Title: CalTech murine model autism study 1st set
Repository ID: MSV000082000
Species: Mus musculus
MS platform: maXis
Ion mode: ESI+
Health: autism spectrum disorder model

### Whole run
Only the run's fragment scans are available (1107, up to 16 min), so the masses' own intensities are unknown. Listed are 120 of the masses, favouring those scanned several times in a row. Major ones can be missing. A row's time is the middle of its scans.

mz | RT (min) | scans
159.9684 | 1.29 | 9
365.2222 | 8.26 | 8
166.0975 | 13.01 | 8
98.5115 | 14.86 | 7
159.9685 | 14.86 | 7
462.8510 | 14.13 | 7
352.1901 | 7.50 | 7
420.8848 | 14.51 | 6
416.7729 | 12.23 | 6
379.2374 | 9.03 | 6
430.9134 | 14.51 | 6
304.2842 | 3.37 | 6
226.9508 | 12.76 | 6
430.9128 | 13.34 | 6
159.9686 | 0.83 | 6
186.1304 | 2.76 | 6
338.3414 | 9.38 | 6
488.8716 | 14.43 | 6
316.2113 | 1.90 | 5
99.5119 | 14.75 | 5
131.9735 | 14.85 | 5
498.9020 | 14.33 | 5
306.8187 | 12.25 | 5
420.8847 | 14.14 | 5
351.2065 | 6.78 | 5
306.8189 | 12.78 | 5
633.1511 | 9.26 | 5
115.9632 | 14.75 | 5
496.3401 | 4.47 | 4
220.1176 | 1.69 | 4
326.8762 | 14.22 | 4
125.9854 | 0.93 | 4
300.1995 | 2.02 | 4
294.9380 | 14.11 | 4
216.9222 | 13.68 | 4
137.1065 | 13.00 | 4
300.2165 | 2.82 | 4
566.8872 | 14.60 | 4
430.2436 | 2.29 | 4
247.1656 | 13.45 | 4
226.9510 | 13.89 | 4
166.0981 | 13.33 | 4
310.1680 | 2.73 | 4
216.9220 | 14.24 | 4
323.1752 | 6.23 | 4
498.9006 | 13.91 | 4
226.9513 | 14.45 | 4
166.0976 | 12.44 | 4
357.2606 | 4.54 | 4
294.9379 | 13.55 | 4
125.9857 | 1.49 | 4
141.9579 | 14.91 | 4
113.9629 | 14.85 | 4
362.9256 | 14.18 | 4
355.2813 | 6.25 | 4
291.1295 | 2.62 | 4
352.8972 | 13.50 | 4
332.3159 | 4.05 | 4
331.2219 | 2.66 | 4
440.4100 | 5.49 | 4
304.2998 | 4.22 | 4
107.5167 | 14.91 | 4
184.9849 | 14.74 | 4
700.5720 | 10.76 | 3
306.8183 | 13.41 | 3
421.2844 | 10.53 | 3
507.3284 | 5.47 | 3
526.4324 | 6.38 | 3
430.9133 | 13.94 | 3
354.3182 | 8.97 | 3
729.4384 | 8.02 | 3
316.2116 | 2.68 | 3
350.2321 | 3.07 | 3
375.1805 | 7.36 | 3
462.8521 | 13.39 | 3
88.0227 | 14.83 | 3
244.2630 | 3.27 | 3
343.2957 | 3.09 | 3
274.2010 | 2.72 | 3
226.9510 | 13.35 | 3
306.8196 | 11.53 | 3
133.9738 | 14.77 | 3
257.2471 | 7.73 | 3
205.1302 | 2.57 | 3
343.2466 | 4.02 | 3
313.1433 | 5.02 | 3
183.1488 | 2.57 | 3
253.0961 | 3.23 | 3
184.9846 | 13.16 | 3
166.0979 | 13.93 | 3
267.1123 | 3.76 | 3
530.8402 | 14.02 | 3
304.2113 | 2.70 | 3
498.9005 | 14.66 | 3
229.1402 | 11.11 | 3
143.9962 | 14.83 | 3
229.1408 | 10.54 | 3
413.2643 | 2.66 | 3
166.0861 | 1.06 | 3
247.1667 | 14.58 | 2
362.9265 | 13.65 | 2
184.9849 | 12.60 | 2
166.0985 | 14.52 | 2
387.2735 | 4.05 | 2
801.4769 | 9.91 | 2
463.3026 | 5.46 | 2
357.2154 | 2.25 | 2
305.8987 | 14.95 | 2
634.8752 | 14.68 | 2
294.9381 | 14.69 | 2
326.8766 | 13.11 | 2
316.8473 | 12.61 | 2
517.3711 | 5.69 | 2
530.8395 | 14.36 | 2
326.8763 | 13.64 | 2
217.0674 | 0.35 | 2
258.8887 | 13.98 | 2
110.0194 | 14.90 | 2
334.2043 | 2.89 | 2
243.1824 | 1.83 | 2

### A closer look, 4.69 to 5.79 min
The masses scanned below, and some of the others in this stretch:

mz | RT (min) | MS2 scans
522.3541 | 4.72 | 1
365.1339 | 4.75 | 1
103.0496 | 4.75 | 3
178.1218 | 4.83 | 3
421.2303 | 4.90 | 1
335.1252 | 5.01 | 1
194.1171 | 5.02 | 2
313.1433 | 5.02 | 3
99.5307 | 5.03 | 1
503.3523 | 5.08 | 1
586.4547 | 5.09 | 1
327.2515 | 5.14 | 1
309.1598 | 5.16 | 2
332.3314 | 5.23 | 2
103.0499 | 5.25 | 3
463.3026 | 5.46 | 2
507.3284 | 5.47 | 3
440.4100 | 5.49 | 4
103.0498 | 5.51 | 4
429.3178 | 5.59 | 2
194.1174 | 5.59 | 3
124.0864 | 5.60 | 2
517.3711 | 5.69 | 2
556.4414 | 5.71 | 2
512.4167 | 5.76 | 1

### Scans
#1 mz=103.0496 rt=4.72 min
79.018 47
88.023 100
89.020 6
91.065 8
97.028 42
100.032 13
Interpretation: Ion formula probably C3H7N2O2+. A better scan would help confirm this. Much of the strong signal is not assigned to this ion.

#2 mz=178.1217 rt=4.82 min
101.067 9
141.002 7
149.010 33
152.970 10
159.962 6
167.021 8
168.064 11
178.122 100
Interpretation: Ion formula probably C11H16NO+. A better scan would help confirm this.

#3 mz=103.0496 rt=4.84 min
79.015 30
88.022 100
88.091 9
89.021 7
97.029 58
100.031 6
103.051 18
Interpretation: Ion formula probably C3H7N2O2+. A better scan would help confirm this. Much of the strong signal is not assigned to this ion.

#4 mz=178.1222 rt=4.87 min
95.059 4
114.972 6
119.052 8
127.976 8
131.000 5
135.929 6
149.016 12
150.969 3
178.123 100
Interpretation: Composition C11H16NO+; not identified further. A better scan would help confirm this.

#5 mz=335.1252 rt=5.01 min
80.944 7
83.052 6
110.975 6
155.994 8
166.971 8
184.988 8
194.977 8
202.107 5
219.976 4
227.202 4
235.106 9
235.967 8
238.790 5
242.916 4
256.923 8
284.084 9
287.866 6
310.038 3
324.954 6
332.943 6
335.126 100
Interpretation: Composition C19H20NaO4+; not identified further. This ion alone may not settle the call.

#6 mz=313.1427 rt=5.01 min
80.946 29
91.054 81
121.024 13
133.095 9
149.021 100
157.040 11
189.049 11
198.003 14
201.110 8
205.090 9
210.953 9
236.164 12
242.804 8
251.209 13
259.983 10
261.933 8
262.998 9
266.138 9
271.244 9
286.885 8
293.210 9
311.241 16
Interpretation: Likely formula C19H20O4 ([M+H]+, ion C19H21O4+). Much of the strong signal is not assigned to this ion.

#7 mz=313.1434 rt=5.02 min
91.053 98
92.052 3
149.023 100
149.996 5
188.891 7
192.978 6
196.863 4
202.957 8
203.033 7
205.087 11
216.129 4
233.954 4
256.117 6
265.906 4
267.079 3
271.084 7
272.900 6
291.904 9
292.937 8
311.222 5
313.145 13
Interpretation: [M+H]+ of C19H20O4; probably Benzyl butyl phthalate, CCCCOC(=O)c1ccccc1C(=O)OCc1ccccc1 or a near isomer. A better scan would help confirm this. (p = 0.85).
Fragment ions:
313.145 precursor
203.033 C11H7O4+ (C8H14 lost)
149.023 C8H5O3+ (C11H16O lost)
91.053 C7H7+

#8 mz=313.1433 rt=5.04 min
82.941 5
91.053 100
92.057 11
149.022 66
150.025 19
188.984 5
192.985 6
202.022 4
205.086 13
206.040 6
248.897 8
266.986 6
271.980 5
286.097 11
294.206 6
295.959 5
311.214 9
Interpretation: Composition C19H21O4+; not identified further. A better scan would help confirm this. Much of the strong signal is not assigned to this ion.

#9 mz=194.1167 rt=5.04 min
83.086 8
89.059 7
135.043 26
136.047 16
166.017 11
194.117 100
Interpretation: Composition C11H16NO2+; not identified further. (p = 0.96).
Fragment ions:
194.117 precursor
135.043 C8H7O2+ (C3H9N lost)
83.086 C6H11+ (C5H5NO2 lost)

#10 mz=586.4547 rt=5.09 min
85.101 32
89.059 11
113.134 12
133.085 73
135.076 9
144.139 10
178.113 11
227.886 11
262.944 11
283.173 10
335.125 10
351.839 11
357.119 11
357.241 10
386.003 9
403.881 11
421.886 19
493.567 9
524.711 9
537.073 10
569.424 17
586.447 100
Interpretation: Mass differences fit NH3 to 569.424.

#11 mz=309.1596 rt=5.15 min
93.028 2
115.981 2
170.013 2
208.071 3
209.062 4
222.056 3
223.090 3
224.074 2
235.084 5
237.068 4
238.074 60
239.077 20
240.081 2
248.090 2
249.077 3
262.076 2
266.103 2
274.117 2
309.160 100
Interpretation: Likely formula C19H20N2O2 ([M+H]+, ion C19H21N2O2+). A better scan would help confirm this. (p = 0.80).
Fragment ions:
309.160 precursor
238.074 C14H10N2O2+•
235.084 C15H11N2O+ (C4H10O lost)
222.056 C14H8NO2+ (C5H13N lost)
Structure candidates for C19H20N2O2 [M+H]+, most likely first:
11% 1-(butylamino)-4-(methylamino)anthracene-9,10-dione, CCCCNc1ccc(NC)c2c1C(=O)c1ccccc1C2=O
9% Phenazin SA, COc1cccc2nc3c(OC)ccc(CC=C(C)C)c3nc12
80% none of these

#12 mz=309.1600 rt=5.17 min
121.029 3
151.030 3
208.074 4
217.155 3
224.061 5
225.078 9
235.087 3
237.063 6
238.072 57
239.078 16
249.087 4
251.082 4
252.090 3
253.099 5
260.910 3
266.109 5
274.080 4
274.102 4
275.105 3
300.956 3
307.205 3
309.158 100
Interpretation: Likely formula C19H20N2O2 ([M+H]+, ion C19H21N2O2+). (p = 0.86).
Fragment ions:
309.158 precursor
251.082 C15H11N2O2+ (C4H10 lost)
238.072 C14H10N2O2+•
235.087 C15H11N2O+ (C4H10O lost)
225.078 C14H11NO2+•
208.074 C14H10NO+ (C5H11NO lost)
121.029 C7H5O2+ (C12H16N2 lost)
Structure candidates for C19H20N2O2 [M+H]+, most likely first:
14% 1-(butylamino)-4-(methylamino)anthracene-9,10-dione, CCCCNc1ccc(NC)c2c1C(=O)c1ccccc1C2=O
12% Phenazin SA, COc1cccc2nc3c(OC)ccc(CC=C(C)C)c3nc12
74% none of these

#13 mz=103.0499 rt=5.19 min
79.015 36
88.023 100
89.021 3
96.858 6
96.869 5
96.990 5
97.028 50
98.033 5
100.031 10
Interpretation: Ion formula probably C3H7N2O2+. A better scan would help confirm this. Much of the strong signal is not assigned to this ion.

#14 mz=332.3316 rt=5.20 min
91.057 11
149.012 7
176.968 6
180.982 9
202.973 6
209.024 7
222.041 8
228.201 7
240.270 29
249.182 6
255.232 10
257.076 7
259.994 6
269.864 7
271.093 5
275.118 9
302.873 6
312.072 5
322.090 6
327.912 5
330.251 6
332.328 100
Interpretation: Ion formula probably C23H42N+.

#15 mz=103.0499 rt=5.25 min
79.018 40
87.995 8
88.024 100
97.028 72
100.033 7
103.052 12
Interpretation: Ion formula probably C3H7N2O2+. A better scan would help confirm this. Much of the strong signal is not assigned to this ion.

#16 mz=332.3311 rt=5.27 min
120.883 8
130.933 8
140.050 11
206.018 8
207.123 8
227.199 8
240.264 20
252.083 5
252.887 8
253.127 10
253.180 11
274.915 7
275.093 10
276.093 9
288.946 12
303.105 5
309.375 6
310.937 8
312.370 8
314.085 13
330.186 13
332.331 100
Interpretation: Ion formula probably C23H42N+.

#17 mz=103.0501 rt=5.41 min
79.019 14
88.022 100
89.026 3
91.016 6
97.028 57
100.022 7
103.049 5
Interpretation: Ion formula probably C3H7N2O2+. A better scan would help confirm this. Much of the strong signal is not assigned to this ion.

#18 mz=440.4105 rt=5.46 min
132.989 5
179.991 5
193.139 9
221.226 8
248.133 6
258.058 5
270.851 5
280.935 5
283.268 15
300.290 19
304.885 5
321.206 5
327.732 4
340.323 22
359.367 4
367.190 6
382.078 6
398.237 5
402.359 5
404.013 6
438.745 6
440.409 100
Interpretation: Ion formula probably C27H54NO3+. A better scan would help confirm this.

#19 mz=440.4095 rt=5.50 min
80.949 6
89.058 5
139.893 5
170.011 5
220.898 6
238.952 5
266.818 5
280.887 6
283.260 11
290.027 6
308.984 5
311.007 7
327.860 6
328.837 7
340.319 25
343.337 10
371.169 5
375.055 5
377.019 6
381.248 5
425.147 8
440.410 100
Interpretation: Ion formula probably C27H54NO3+.

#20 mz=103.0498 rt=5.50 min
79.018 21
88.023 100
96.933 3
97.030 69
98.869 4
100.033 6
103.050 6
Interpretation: Ion formula probably C3H7N2O2+. A better scan would help confirm this. Much of the strong signal is not assigned to this ion.

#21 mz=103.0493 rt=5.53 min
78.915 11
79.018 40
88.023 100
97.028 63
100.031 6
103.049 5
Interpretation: Ion formula probably C3H7N2O2+. A better scan would help confirm this. Much of the strong signal is not assigned to this ion.

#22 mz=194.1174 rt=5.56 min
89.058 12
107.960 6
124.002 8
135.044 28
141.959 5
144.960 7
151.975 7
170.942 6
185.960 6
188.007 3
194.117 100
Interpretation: Ion formula probably C11H16NO2+.

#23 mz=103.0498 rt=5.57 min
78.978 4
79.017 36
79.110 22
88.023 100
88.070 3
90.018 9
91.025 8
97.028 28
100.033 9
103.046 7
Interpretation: Ion formula probably C3H7N2O2+. A better scan would help confirm this. Much of the strong signal is not assigned to this ion.

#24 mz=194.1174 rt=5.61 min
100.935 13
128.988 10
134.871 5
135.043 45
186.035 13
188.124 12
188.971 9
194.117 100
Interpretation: Ion formula probably C11H16NO2+.

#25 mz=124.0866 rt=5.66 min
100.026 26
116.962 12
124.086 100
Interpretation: Ion formula probably C6H10N3+. A better scan would help confirm this.

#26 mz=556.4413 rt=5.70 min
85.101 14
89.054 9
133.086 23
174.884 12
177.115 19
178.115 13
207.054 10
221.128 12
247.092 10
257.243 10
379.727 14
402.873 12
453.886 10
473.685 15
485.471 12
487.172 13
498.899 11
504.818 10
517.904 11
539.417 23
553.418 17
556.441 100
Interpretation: Ion formula probably C28H62NO9+.

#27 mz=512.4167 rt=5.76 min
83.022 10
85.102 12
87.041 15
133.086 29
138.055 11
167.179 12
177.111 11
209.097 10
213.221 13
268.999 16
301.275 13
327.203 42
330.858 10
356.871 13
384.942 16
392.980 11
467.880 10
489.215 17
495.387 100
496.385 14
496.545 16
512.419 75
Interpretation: Mass differences fit NH3 to 495.387.

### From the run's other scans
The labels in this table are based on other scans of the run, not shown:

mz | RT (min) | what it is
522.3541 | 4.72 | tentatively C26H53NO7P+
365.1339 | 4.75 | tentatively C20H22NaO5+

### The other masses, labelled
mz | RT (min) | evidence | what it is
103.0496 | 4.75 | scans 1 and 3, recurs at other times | tentatively C3H7N2O2+ (the spectrum may be mixed) (perhaps background, or a peak's tail)
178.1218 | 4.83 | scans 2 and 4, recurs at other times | tentatively C11H16NO+ (perhaps background, or a peak's tail)
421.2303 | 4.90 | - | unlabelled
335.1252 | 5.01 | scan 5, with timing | probably [M+Na]+ of the molecule that gives 313.1433 (likely Benzyl butyl phthalate or an isomer), usually a lab contaminant
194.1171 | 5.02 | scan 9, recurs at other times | C11H16NO2+ (perhaps background, or a peak's tail)
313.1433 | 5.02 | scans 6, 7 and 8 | likely Benzyl butyl phthalate or an isomer, C19H20O4 [M+H]+, usually a lab contaminant
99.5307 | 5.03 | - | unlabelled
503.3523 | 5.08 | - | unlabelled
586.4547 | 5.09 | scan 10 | unlabelled
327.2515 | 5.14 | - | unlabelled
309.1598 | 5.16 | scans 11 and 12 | probably C19H20N2O2 [M+H]+
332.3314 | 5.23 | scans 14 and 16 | tentatively C23H42N+
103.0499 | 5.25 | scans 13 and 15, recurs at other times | tentatively C3H7N2O2+ (the spectrum may be mixed) (perhaps background, or a peak's tail)
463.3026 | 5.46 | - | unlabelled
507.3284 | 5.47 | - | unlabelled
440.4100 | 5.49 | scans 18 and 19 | tentatively C27H54NO3+
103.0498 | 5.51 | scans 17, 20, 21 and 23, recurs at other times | tentatively C3H7N2O2+ (the spectrum may be mixed) (perhaps background, or a peak's tail)
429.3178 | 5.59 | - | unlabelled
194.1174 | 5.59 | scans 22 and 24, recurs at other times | tentatively C11H16NO2+ (perhaps background, or a peak's tail)
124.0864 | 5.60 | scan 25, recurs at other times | tentatively C6H10N3+ (perhaps background, or a peak's tail)
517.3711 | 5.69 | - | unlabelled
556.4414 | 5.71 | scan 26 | tentatively C28H62NO9+
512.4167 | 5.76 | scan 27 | unlabelled

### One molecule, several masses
- At 5.02 min, 2 masses probably come from one molecule, likely Benzyl butyl phthalate or an isomer (C19H20O4), usually a lab contaminant: 313.1433 [M+H]+ and 335.1252 [M+Na]+.